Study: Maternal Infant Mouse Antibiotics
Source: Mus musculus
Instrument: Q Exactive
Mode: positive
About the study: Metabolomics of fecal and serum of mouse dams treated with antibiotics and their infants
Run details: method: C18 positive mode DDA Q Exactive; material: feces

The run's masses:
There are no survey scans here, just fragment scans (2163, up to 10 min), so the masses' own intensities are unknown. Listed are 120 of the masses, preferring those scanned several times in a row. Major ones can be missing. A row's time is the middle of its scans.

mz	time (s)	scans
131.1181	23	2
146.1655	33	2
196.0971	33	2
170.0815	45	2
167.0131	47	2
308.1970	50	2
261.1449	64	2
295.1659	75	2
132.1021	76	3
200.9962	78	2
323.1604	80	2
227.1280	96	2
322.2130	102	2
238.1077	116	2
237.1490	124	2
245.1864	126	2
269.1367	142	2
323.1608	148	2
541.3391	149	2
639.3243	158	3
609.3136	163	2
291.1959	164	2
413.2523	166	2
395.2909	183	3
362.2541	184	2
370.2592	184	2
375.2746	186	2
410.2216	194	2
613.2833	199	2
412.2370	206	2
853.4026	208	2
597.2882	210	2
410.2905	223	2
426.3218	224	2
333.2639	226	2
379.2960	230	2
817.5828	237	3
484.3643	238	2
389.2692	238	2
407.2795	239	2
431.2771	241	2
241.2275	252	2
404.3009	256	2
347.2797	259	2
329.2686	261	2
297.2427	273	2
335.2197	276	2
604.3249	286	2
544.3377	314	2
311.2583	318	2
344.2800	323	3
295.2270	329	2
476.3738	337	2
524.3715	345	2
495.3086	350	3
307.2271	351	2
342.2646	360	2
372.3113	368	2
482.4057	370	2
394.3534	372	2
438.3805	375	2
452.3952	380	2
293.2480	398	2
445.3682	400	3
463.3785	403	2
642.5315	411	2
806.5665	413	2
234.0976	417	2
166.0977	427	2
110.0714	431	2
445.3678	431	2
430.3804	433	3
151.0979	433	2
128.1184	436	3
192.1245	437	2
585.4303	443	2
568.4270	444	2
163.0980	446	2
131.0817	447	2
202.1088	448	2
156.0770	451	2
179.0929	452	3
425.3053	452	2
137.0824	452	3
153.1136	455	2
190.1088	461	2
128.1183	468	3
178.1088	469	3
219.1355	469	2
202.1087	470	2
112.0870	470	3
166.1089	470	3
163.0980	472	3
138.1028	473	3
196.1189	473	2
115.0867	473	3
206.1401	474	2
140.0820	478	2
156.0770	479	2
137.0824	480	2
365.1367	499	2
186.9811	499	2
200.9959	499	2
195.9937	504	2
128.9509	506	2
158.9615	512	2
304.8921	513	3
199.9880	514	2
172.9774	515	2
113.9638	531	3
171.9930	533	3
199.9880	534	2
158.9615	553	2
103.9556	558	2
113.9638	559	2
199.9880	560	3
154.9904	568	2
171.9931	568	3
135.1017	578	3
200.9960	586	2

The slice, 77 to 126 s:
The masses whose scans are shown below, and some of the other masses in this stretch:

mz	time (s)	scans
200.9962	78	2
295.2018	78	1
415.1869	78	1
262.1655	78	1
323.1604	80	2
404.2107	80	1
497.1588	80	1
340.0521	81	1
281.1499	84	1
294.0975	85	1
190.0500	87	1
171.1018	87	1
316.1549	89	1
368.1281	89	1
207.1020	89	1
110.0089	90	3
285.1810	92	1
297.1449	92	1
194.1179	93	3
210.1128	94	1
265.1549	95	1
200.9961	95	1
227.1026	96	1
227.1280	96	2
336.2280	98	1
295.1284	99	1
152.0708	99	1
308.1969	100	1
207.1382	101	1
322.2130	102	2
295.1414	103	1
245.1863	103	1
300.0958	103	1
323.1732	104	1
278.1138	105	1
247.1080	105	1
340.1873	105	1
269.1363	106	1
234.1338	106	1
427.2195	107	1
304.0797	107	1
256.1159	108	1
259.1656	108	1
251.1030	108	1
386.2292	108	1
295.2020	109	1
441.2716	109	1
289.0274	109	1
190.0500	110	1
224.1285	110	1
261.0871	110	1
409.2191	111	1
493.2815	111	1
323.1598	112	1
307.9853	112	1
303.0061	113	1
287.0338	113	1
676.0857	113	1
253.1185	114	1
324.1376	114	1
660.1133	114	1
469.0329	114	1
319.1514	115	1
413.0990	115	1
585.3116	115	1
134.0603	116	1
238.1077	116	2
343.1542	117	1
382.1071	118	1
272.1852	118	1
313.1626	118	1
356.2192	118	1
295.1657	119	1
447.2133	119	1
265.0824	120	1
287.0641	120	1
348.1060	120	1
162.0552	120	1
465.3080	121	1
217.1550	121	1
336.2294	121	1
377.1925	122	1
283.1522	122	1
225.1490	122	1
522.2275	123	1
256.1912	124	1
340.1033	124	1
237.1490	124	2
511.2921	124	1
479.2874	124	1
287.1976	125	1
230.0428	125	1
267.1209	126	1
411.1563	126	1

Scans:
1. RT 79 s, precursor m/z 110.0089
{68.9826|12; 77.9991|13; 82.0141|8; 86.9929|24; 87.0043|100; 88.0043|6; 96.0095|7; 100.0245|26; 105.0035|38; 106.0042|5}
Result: Probably not a sample metabolite as such: magnesium adduct ion, MgC3H4NO2+. (p = 0.94)

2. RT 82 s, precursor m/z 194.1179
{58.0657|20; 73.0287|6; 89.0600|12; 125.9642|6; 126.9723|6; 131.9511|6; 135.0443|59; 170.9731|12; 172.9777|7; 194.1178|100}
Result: Best ion formula, uncertain: C11H16NO2+. (p = 0.66).
Peak assignments:
  58.0657: C3H8N+
  73.0287: C3H5O2+
  135.0443: C8H7O2+
  194.1178: C11H16NO2+ precursor
Possible structures for C11H16NO2 [M]+ (probability):
  (3-carboxyphenyl)methyl-trimethylazanium, C[N+](C)(C)Cc1cccc(C(=O)O)c1: 0.36
  (4-carboxyphenyl)methyl-trimethylazanium, C[N+](C)(C)Cc1ccc(C(=O)O)cc1: 0.05
  none of these: 0.59

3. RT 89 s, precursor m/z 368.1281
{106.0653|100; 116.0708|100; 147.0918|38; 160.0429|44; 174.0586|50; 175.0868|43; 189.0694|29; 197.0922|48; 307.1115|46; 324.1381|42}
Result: Likely formula C16H21N3O5S ([M+H]+, ion C16H22N3O5S+). (p = 0.91).
Peak assignments:
  106.0653: C7H8N+
  116.0708: C5H10NO2+
  147.0918: C9H11N2+
  160.0429: C6H10NO2S+
  174.0586: C7H12NO2S+
  175.0868: C10H11N2O+
  197.0922: C9H13N2O3+
  307.1115: C15H19N2O3S+
  324.1381: C15H22N3O3S+
Possible structures for C16H21N3O5S [M+H]+ (probability):
  CC1(C)SC(C(NC(=O)C(N)c2ccccc2)C(=O)O)NC1C(=O)O: 0.48
  none of these: 0.52

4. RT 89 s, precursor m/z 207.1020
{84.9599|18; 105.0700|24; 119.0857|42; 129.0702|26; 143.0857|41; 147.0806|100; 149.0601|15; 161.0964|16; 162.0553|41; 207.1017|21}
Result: The ion is C12H15O3+. (p = 1.00).
Peak assignments:
  105.0700: C8H9+
  119.0857: C9H11+
  129.0702: C10H9+
  143.0857: C11H11+
  147.0806: C10H11O+
  149.0601: C9H9O2+
  161.0964: C11H13O+
  207.1017: C12H15O3+ precursor
Possible structures for C12H14O3 [M+H]+ (probability):
  CC(=O)C=CC=CC=CC1CCC(=O)O1 (in silico): 0.06
  1,5,5a,6,7,8a,9,9a-octahydroazuleno[6,7-b]furan-2,8-dione, O=C1CC2CC3C(=O)CCC3CC=C2O1: 0.06
  none of these: 0.88

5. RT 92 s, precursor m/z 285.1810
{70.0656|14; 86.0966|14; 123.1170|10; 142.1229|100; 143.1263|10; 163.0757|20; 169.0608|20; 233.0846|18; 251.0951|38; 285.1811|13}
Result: Likely formula C14H24N2O4 ([M+H]+, ion C14H25N2O4+). (p = 0.94).
Peak assignments:
  70.0656: C4H8N+
  86.0966: C5H12N+
  123.1170: C9H15+
  142.1229: C8H16NO+
  169.0608: C7H9N2O3+
  285.1811: C14H25N2O4+ precursor

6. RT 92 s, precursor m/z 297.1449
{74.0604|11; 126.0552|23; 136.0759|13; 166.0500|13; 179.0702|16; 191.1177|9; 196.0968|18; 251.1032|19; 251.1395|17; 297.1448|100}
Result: Likely formula C14H20N2O5 ([M+H]+, ion C14H21N2O5+). (p = 0.93).
Peak assignments:
  74.0604: C3H8NO+
  126.0552: C6H8NO2+
  136.0759: C8H10NO+
  166.0500: C8H8NO3+
  179.0702: C10H11O3+
  191.1177: C11H15N2O+
  196.0968: C10H14NO3+
  251.1032: C12H15N2O4+
  251.1395: C13H19N2O3+
  297.1448: C14H21N2O5+ precursor

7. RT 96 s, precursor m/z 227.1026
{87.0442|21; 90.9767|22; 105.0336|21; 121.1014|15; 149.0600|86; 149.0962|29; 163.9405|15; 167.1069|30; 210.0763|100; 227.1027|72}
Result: Likely formula C10H14N2O4 ([M+H]+, ion C10H15N2O4+). (p = 0.74).
Peak assignments:
  87.0442: C4H7O2+
  105.0336: C7H5O+
  149.0600: C9H9O2+
  210.0763: C10H12NO4+
  227.1027: C10H15N2O4+ precursor
Possible structures for C10H14N2O4 [M+H]+ (probability):
  Porphobilinogen, NCc1[nH]cc(CCC(=O)O)c1CC(=O)O: 0.27
  none of these: 0.73

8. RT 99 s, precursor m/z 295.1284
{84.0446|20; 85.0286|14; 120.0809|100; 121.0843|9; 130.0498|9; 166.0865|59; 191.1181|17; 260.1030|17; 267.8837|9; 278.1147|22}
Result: Formula C14H18N2O5, ion [M+H]+. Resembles Glutamylphenylalanine (NC(CCC(=O)NC(Cc1ccccc1)C(=O)O)C(=O)O) but not peak for peak; possibly an isomer.
Peak assignments:
  84.0446: C4H6NO+
  120.0809: C8H10N+
  130.0498: C5H8NO3+
  166.0865: C9H12NO2+

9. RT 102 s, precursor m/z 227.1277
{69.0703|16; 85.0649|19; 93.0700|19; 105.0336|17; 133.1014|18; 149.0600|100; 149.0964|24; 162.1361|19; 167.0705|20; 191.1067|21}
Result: Likely formula C12H18O4 ([M+H]+, ion C12H19O4+). (p = 0.94).
Peak assignments:
  69.0703: C5H9+
  85.0649: C5H9O+
  93.0700: C7H9+
  105.0336: C7H5O+
  133.1014: C10H13+
  149.0600: C9H9O2+
  149.0964: C10H13O+
  167.0705: C9H11O3+
  191.1067: C12H15O2+

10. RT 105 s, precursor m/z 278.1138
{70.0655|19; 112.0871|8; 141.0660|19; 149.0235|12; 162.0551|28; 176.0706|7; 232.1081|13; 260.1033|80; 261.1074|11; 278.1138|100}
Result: The ion is C13H16N3O4+. (p = 0.94).
Peak assignments:
  70.0655: C4H8N+
  112.0871: C5H10N3+
  141.0660: C6H9N2O2+
  149.0235: C8H5O3+
  162.0551: C9H8NO2+
  176.0706: C10H10NO2+
  232.1081: C12H14N3O2+
  260.1033: C13H14N3O3+
  278.1138: C13H16N3O4+ precursor

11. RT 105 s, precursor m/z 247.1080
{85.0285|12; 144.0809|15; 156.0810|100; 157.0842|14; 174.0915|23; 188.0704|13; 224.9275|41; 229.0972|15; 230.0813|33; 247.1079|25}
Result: Likely formula C13H14N2O3 ([M+H]+, ion C13H15N2O3+). (p = 0.91).
Peak assignments:
  85.0285: C4H5O2+
  144.0809: C10H10N+
  156.0810: C11H10N+
  174.0915: C11H12NO+
  188.0704: C11H10NO2+
  229.0972: C13H13N2O2+
  230.0813: C13H12NO3+
  247.1079: C13H15N2O3+ precursor
Possible structures for C13H14N2O3 [M+H]+ (probability):
  O=C(O)C1Cc2c([nH]c3ccccc23)C(CO)N1: 0.43
  2-amino-5-(1H-indol-3-yl)-4-oxopentanoic acid, NC(CC(=O)Cc1c[nH]c2ccccc12)C(=O)O: 0.04
  none of these: 0.53

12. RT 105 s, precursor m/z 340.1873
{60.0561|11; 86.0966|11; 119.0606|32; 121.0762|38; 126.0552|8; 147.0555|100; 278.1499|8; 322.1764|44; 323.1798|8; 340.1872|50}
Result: Likely formula C16H25N3O5 ([M+H]+, ion C16H26N3O5+). (p = 0.84).
Peak assignments:
  86.0966: C5H12N+
  119.0606: C7H7N2+
  121.0762: C7H9N2+
  126.0552: C6H8NO2+
  147.0555: C8H7N2O+
  278.1499: C14H20N3O3+
  322.1764: C16H24N3O4+
  340.1872: C16H26N3O5+ precursor

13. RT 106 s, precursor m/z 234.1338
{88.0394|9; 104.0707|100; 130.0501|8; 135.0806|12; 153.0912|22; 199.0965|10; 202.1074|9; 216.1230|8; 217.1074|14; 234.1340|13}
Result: Likely formula C10H19NO5 ([M+H]+, ion C10H20NO5+). (p = 0.99). Class: Carboxylic acids and derivatives.
Peak assignments:
  88.0394: C3H6NO2+
  104.0707: C4H10NO2+
  130.0501: C5H8NO3+
  135.0806: C9H11O+
  153.0912: C9H13O2+
  199.0965: C10H15O4+
  202.1074: C9H16NO4+
  216.1230: C10H18NO4+
  217.1074: C10H17O5+
  234.1340: C10H20NO5+ precursor
Possible structures for C10H19NO5 [M+H]+ (probability):
  Methyl pantothenate, COC(=O)CCNC(=O)C(O)C(C)(C)CO: 0.49
  none of these: 0.51

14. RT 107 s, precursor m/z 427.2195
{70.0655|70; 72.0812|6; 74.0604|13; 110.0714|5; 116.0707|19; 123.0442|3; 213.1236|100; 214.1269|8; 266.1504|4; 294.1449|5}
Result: Likely formula C19H30N4O7 ([M+H]+, ion C19H31N4O7+). (p = 0.96).
Peak assignments:
  70.0655: C4H8N+
  72.0812: C4H10N+
  74.0604: C3H8NO+
  110.0714: C5H8N3+
  116.0707: C5H10NO2+
  213.1236: C10H17N2O3+
  266.1504: C13H20N3O3+
  294.1449: C14H20N3O4+
Possible structures for C19H30N4O7 [M+H]+ (probability):
  CC(=O)NC(C)C(=O)NC(C(=O)N1CCCC1C(=O)N1CCCC1C(=O)O)C(C)O (in silico): 0.20
  none of these: 0.80

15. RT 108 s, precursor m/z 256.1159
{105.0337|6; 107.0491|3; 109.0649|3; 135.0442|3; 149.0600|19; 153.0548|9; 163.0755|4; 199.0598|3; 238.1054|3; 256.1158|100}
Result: Appears at about the same time as scan 13, and together they fit one molecule, C10H19NO5, as [M+H]+ there and [M+Na]+ here. That would make the ion C10H19NNaO5+.
Peak assignments:
  105.0337: C7H5O+
  107.0491: C7H7O+
  109.0649: C7H9O+
  135.0442: C8H7O2+
  149.0600: C9H9O2+
  153.0548: C8H9O3+
  163.0755: C10H11O2+
  238.1054: C10H17NNaO4+
  256.1158: C10H19NNaO5+ precursor

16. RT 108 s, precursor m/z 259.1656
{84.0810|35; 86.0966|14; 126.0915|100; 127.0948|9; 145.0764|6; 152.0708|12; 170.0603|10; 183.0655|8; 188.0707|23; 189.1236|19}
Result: Likely formula C12H22N2O4 ([M+H]+, ion C12H23N2O4+). (p = 0.97).
Peak assignments:
  84.0810: C5H10N+
  86.0966: C5H12N+
  126.0915: C7H12NO+
  145.0764: C9H9N2+
  189.1236: C8H17N2O3+
Possible structures for C12H22N2O4 [M+H]+ (probability):
  CCCC(=O)NC(CCCCNC(C)=O)C(=O)O (in silico): 0.07
  CCCC(=O)NCCCCC(NC(C)=O)C(=O)O (in silico): 0.05
  none of these: 0.88

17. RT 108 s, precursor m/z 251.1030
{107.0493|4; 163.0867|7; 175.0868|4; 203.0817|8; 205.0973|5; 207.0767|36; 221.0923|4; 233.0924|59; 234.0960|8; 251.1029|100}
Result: The ion is C12H15N2O4+. (p = 0.96).
Peak assignments:
  107.0493: C7H7O+
  163.0867: C9H11N2O+
  175.0868: C10H11N2O+
  203.0817: C11H11N2O2+
  205.0973: C11H13N2O2+
  207.0767: C10H11N2O3+
  221.0923: C11H13N2O3+
  233.0924: C12H13N2O3+
  251.1029: C12H15N2O4+ precursor

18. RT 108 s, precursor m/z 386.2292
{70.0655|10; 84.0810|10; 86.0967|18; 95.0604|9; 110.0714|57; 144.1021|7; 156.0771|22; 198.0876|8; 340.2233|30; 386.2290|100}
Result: Best ion formula, uncertain: C18H32N3O6+. (p = 0.74).
Peak assignments:
  70.0655: C4H8N+
  84.0810: C5H10N+
  86.0967: C5H12N+
  95.0604: C5H7N2+
  110.0714: C5H8N3+
  144.1021: C7H14NO2+
  156.0771: C6H10N3O2+
  198.0876: C8H12N3O3+
  340.2233: C17H30N3O4+
  386.2290: C18H32N3O6+ precursor

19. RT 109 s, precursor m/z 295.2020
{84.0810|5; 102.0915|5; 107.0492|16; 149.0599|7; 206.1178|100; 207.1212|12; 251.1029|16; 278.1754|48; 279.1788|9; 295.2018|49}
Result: The ion is C16H27N2O3+. (p = 0.99).
Peak assignments:
  84.0810: C5H10N+
  102.0915: C5H12NO+
  107.0492: C7H7O+
  149.0599: C9H9O2+
  206.1178: C12H16NO2+
  278.1754: C16H24NO3+
  295.2018: C16H27N2O3+ precursor

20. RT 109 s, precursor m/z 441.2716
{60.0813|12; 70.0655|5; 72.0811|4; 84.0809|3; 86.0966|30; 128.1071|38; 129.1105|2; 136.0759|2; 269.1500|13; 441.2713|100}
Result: Best ion formula, uncertain: C21H37N4O6+. Another ion of the same compound would help confirm this. (p = 0.82).
Peak assignments:
  60.0813: C3H10N+
  70.0655: C4H8N+
  72.0811: C4H10N+
  84.0809: C5H10N+
  86.0966: C5H12N+
  128.1071: C7H14NO+
  136.0759: C8H10NO+
  269.1500: C13H21N2O4+
  441.2713: C21H37N4O6+ precursor

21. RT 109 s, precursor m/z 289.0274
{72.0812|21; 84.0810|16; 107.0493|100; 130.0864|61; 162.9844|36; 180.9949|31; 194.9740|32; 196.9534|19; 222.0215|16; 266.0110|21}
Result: By mass alone: 107.0493 C7H7O+, 84.0810 C5H10N+, 72.0812 C4H10N+.

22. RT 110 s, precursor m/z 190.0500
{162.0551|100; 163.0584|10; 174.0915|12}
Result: The ion is C10H8NO3+. (p = 1.00).
Peak assignments:
  162.0551: C9H8NO2+

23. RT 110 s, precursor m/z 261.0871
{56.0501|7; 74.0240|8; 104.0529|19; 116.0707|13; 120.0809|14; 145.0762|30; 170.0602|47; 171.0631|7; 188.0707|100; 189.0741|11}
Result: Best ion formula, uncertain: C13H13N2O4+. (p = 0.51).
Peak assignments:
  56.0501: C3H6N+
  74.0240: C2H4NO2+
  120.0809: C8H10N+
  145.0762: C9H9N2+
  170.0602: C11H8NO+
  188.0707: C11H10NO2+
Possible structures for C13H12N2O4 [M+H]+ (probability):
  O=C(O)C1Cc2c([nH]c3ccccc23)C(C(=O)O)N1: 0.19
  O=CC(=O)NC(Cc1c[nH]c2ccccc12)C(=O)O (in silico): 0.05
  none of these: 0.76

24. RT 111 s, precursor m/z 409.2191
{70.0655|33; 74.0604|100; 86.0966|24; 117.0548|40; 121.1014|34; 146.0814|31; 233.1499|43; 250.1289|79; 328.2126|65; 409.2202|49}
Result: Best ion formula, uncertain: C17H33N2O9+. (p = 0.50).
Peak assignments:
  70.0655: C4H8N+
  74.0604: C3H8NO+
  86.0966: C5H12N+
  117.0548: C5H9O3+
  146.0814: C6H12NO3+
  233.1499: C10H21N2O4+
  250.1289: C10H20NO6+
  409.2202: C17H33N2O9+ precursor

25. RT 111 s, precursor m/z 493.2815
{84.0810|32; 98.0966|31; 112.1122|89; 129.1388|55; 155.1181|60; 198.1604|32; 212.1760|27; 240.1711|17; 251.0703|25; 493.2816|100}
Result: [M+H]+ of C28H36N4O4; a weak lead is O=C1C2c3cc(ccc3OC2c2ccc(O)cc2)C2CC(O)=NCCCN1CCCCNCCCN2 or something close to it. (p = 0.52). Class: 2-arylbenzofuran flavonoids.
Peak assignments:
  84.0810: C5H10N+
  98.0966: C6H12N+
  112.1122: C7H14N+
  129.1388: C7H17N2+
  155.1181: C8H15N2O+
  198.1604: C10H20N3O+
  212.1760: C11H22N3O+
  240.1711: C12H22N3O2+
  251.0703: C16H11O3+
  493.2816: C28H37N4O4+ precursor
Possible structures for C28H36N4O4 [M+H]+ (probability):
  O=C1C2c3cc(ccc3OC2c2ccc(O)cc2)C2CC(O)=NCCCN1CCCCNCCCN2: 0.42
  O=C1CC2NCCCNCCCCN(CCCN1)C(=O)C1c3c(cccc32)OC1c1ccc(O)cc1: 0.13
  O=C1CC2NCCCNCCCCN(CCCN1)C(=O)C=Cc1ccc(O)c(c1)Oc1ccc2cc1: 0.06
  none of these: 0.39

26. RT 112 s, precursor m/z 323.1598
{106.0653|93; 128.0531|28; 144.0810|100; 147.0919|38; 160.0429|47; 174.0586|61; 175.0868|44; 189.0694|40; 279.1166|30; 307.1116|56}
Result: Likely formula C16H22N2O5 ([M+H]+, ion C16H23N2O5+). This scan alone may not settle the call. (p = 0.86).
Peak assignments:
  106.0653: C7H8N+
  144.0810: C10H10N+
  147.0919: C9H11N2+
  175.0868: C10H11N2O+
  189.0694: C15H9+

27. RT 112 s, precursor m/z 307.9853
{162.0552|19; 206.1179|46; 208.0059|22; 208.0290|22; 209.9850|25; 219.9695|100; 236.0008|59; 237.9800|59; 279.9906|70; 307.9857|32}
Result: Reads as metal adduct ion. (p = 0.52)

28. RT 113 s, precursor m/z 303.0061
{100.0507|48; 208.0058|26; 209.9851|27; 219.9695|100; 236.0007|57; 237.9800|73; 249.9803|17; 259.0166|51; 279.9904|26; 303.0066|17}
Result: Mass differences fit CO2 to 259.0166. By mass alone: 100.0507 C3H6N3O+.

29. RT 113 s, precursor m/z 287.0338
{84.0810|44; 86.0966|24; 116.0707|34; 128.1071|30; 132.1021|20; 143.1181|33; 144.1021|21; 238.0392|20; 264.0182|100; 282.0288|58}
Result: By mass alone: 86.0966 C5H12N+, 84.0810 C5H10N+.

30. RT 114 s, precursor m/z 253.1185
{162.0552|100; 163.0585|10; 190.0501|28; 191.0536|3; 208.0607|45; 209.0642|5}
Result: Likely formula C12H13NO4 ([M+NH4]+, ion C12H17N2O4+). (p = 0.86).
Peak assignments:
  162.0552: C9H8NO2+
  190.0501: C10H8NO3+
  208.0607: C10H10NO4+

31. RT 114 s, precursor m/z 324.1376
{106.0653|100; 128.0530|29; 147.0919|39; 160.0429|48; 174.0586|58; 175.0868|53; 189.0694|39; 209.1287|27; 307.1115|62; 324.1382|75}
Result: Likely CC1(C)SC(CNC(=O)C(N)c2ccccc2)NC1C(=O)O (C15H21N3O3S, [M+H]+). (p = 0.70).
Peak assignments:
  106.0653: C7H8N+ (piece *C(N)c1ccccc1)
  128.0530: C6H10NS+
  147.0919: C9H11N2+
  160.0429: C6H10NO2S+ (piece *C1NC(C(=O)O)C(C)(C)S1)
  174.0586: C7H12NO2S+ (piece *CC1NC(C(=O)O)C(C)(C)S1)
  175.0868: C10H11N2O+
  189.0694: C7H13N2O2S+ (piece *NCC1NC(C(=O)O)C(C)(C)S1)
  209.1287: C11H17N2O2+
  307.1115: C15H19N2O3S+
  324.1382: C15H22N3O3S+ precursor
Possible structures for C15H21N3O3S [M+H]+ (probability):
  CC1(C)SC(CNC(=O)C(N)c2ccccc2)NC1C(=O)O: 0.70
  none of these: 0.30

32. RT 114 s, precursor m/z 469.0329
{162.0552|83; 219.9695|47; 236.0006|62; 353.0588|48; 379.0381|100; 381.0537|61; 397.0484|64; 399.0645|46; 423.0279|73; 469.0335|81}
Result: Mass differences fit CH2O2 to 423.0279.

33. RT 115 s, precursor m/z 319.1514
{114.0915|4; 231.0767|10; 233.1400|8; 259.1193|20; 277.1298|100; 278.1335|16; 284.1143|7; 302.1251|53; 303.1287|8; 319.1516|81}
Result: Best ion formula, uncertain: C14H19N6O3+. (p = 0.77).
Peak assignments:
  231.0767: C12H11N2O3+
  233.1400: C12H17N4O+
  259.1193: C13H15N4O2+
  277.1298: C13H17N4O3+
  284.1143: C14H14N5O2+
  302.1251: C14H16N5O3+
  319.1516: C14H19N6O3+ precursor

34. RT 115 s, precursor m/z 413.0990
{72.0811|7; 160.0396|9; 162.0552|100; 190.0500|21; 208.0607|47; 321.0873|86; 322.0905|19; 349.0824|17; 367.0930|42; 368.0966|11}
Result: Best ion formula, uncertain: C20H17N2O8+. (p = 0.65).
Peak assignments:
  160.0396: C9H6NO2+
  162.0552: C9H8NO2+
  190.0500: C10H8NO3+
  208.0607: C10H10NO4+
  321.0873: C18H13N2O4+
  349.0824: C19H13N2O5+
  367.0930: C19H15N2O6+

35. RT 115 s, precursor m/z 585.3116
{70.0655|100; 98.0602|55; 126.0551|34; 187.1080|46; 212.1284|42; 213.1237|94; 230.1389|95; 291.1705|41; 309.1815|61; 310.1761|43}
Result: Likely formula C27H44N4O10 ([M+H]+, ion C27H45N4O10+). (p = 0.91).
Peak assignments:
  70.0655: C4H8N+
  98.0602: C5H8NO+
  126.0551: C6H8NO2+
  187.1080: C8H15N2O3+
  212.1284: C11H18NO3+
  213.1237: C10H17N2O3+
  230.1389: C11H20NO4+
  291.1705: C16H23N2O3+
  309.1815: C16H25N2O4+
  310.1761: C15H24N3O4+
Possible structures for C27H44N4O10 [M+H]+ (probability):
  CC(C)CC(NCC(=O)C(O)C(O)C(O)CO)C(=O)N1CCCC1C(=O)N1CCCC1C(=O)N1CCCC1C(=O)O (in silico): 0.12
  CCC(C)C(NCC(=O)C(O)C(O)C(O)CO)C(=O)N1CCCC1C(=O)N1CCCC1C(=O)N1CCCC1C(=O)O (in silico): 0.05
  none of these: 0.83

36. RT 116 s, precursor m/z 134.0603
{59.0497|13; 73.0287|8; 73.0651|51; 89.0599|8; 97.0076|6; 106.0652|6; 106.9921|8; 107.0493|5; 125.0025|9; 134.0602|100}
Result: The ion is C8H8NO+. This scan alone may not settle the call.

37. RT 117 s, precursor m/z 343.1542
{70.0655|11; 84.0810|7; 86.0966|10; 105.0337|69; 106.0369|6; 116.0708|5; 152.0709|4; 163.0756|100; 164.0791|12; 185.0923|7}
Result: By mass alone: 116.0708 C5H10NO2+, 86.0966 C5H12N+, 84.0810 C5H10N+, 70.0655 C4H8N+.

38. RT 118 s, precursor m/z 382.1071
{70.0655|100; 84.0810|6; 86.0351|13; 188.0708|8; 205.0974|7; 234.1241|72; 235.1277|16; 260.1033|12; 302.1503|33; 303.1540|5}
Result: Likely formula C16H19N3O6S ([M+H]+, ion C16H20N3O6S+). (p = 0.72).
Peak assignments:
  70.0655: C4H8N+
  84.0810: C5H10N+
  188.0708: C11H10NO2+
  205.0974: C11H13N2O2+
  234.1241: C12H16N3O2+
  260.1033: C13H14N3O3+
  302.1503: C16H20N3O3+
Possible structures for C16H19N3O6S [M+H]+ (probability):
  O=C(O)C(Cc1cn(S(=O)(=O)O)c2ccccc12)NC(=O)C1CCCN1 (in silico): 0.13
  none of these: 0.87

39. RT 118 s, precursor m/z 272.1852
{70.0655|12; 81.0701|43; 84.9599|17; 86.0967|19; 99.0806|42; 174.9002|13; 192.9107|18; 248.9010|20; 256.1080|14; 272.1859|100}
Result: Best ion formula, uncertain: C14H26NO4+. This scan alone may not settle the call. (p = 0.72).
Peak assignments:
  70.0655: C4H8N+
  81.0701: C6H9+
  86.0967: C5H12N+
  99.0806: C6H11O+
  272.1859: C14H26NO4+ precursor
Possible structures for C14H25NO4 [M+H]+ (probability):
  CC1(C)CC(OC(=O)CCCC(=O)O)CC(C)(C)N1: 0.21
  COC(=O)CCC(=O)OC1CC(C)(C)NC(C)(C)C1: 0.14
  CC(CC(=O)OC1CC(C)(C)NC(C)(C)C1)C(=O)O: 0.03
  none of these: 0.62

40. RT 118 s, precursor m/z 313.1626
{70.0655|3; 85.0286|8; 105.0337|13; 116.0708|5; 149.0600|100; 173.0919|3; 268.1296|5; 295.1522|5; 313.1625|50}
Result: By mass alone: 116.0708 C5H10NO2+, 85.0286 C4H5O2+.

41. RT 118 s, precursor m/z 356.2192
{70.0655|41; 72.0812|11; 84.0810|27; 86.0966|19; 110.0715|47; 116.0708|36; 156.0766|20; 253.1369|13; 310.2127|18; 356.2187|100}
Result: The ion is C17H30N3O5+. This scan alone may not settle the call. (p = 0.95).
Peak assignments:
  70.0655: C4H8N+
  72.0812: C4H10N+
  84.0810: C5H10N+
  86.0966: C5H12N+
  110.0715: C5H8N3+
  116.0708: C5H10NO2+
  156.0766: C6H10N3O2+
  310.2127: C16H28N3O3+
  356.2187: C17H30N3O5+ precursor

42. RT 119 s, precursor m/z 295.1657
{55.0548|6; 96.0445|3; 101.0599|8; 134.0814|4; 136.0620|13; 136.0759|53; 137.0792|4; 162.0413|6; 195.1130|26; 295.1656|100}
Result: Formula C15H22N2O4, ion [M+H]+. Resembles H-Tyr-Ile-OH (CCC(C)C(NC(=O)C(N)Cc1ccc(O)cc1)C(=O)O) but not peak for peak; possibly an isomer.
Peak assignments:
  96.0445: C5H6NO+
  101.0599: C5H9O2+
  136.0759: C8H10NO+
  195.1130: C10H15N2O2+
  295.1656: C15H23N2O4+ precursor

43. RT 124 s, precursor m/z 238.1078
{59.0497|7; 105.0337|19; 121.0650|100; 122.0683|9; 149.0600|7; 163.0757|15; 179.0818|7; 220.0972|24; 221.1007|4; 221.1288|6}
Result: The ion is C12H16NO4+. (p = 1.00). Class: Phenols.
Peak assignments:
  59.0497: C3H7O+
  105.0337: C7H5O+
  121.0650: C8H9O+
  149.0600: C9H9O2+
  163.0757: C10H11O2+
  220.0972: C12H14NO3+

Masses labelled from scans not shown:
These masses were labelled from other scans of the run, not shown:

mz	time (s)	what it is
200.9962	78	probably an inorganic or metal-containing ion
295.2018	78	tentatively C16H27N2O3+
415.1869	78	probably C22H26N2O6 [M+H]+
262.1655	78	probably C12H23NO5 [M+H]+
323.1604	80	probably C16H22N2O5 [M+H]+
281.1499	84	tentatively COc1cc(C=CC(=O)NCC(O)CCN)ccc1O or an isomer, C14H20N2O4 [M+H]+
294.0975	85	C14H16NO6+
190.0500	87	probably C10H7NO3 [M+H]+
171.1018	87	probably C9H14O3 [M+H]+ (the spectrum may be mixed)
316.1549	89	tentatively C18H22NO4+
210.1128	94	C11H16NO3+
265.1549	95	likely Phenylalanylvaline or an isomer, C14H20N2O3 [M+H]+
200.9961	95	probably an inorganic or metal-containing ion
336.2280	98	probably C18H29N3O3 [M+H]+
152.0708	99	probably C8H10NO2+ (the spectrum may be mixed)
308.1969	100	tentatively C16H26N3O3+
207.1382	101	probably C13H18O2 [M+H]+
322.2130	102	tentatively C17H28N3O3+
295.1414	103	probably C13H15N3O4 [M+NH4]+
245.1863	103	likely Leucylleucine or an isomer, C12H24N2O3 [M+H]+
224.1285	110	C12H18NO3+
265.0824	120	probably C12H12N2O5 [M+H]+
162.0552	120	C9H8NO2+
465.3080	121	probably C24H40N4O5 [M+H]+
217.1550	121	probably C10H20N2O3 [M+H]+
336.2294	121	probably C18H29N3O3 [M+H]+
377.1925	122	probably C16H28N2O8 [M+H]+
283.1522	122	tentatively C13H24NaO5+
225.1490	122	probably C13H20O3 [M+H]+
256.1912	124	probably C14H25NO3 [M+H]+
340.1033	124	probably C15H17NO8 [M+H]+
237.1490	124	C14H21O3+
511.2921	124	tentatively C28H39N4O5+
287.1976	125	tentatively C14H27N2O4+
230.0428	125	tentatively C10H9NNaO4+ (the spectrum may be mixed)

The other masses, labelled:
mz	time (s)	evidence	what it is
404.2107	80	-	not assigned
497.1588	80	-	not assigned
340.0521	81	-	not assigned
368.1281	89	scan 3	probably C16H21N3O5S [M+H]+
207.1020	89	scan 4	C12H15O3+
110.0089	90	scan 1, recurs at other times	probably a magnesium adduct ion (perhaps background, or a peak's tail)
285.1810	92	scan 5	probably C14H24N2O4 [M+H]+
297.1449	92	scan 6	probably C14H20N2O5 [M+H]+
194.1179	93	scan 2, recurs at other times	tentatively C11H16NO2+ (perhaps background, or a peak's tail)
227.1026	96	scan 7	probably C10H14N2O4 [M+H]+
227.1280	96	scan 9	probably C12H18O4 [M+H]+
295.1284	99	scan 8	tentatively Glutamylphenylalanine or an isomer, C14H18N2O5 [M+H]+
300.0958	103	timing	probably [M+Na]+ of the molecule that gives 295.1414 (C13H15N3O4)
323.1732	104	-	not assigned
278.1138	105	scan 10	C13H16N3O4+
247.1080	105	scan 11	probably C13H14N2O3 [M+H]+
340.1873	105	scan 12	probably C16H25N3O5 [M+H]+
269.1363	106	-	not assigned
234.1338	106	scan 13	probably C10H19NO5 [M+H]+
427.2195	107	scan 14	probably C19H30N4O7 [M+H]+
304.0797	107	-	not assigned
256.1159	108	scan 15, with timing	probably [M+Na]+ of the molecule that gives 234.1338 (C10H19NO5)
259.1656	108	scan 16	probably C12H22N2O4 [M+H]+
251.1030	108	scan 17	C12H15N2O4+
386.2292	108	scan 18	tentatively C18H32N3O6+
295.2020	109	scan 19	C16H27N2O3+
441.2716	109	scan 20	tentatively C21H37N4O6+
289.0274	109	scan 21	not assigned
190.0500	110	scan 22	C10H8NO3+
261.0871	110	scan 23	tentatively C13H13N2O4+
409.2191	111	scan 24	tentatively C17H33N2O9+
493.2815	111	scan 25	tentatively O=C1C2c3cc(ccc3OC2c2ccc(O)cc2)C2CC(O)=NCCCN1CCCCNCCCN2 or an isomer, C28H36N4O4 [M+H]+
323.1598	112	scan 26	probably C16H22N2O5 [M+H]+
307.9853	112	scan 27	probably a metal adduct ion
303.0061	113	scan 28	not assigned
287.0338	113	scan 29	not assigned
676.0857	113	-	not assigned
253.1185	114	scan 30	probably C12H13NO4 [M+NH4]+
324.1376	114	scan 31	likely CC1(C)SC(CNC(=O)C(N)c2ccccc2)NC1C(=O)O, C15H21N3O3S [M+H]+
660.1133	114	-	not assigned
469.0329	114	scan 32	not assigned
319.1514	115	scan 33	tentatively C14H19N6O3+
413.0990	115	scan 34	tentatively C20H17N2O8+
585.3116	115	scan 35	probably C27H44N4O10 [M+H]+
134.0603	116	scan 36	probably C8H8NO+
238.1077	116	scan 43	C12H16NO4+
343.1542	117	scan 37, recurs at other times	not assigned (perhaps background, or a peak's tail)
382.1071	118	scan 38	probably C16H19N3O6S [M+H]+
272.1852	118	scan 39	tentatively C14H26NO4+
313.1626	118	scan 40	not assigned
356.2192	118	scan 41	probably C17H30N3O5+
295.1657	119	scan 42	tentatively H-Tyr-Ile-OH or an isomer, C15H22N2O4 [M+H]+
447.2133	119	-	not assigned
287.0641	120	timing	probably [M+Na]+ of the molecule that gives 265.0824 (C12H12N2O5)
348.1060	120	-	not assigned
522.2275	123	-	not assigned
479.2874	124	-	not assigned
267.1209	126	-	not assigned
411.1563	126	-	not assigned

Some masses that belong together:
- At 103 s, 2 masses probably come from one molecule, C13H15N3O4: 295.1414 [M+NH4]+ and 300.0958 [M+Na]+.
- At 106 s, 2 masses probably come from one molecule, C10H19NO5: 234.1338 [M+H]+ and 256.1159 [M+Na]+.
- At 120 s, 2 masses probably come from one molecule, C12H12N2O5: 265.0824 [M+H]+ and 287.0641 [M+Na]+.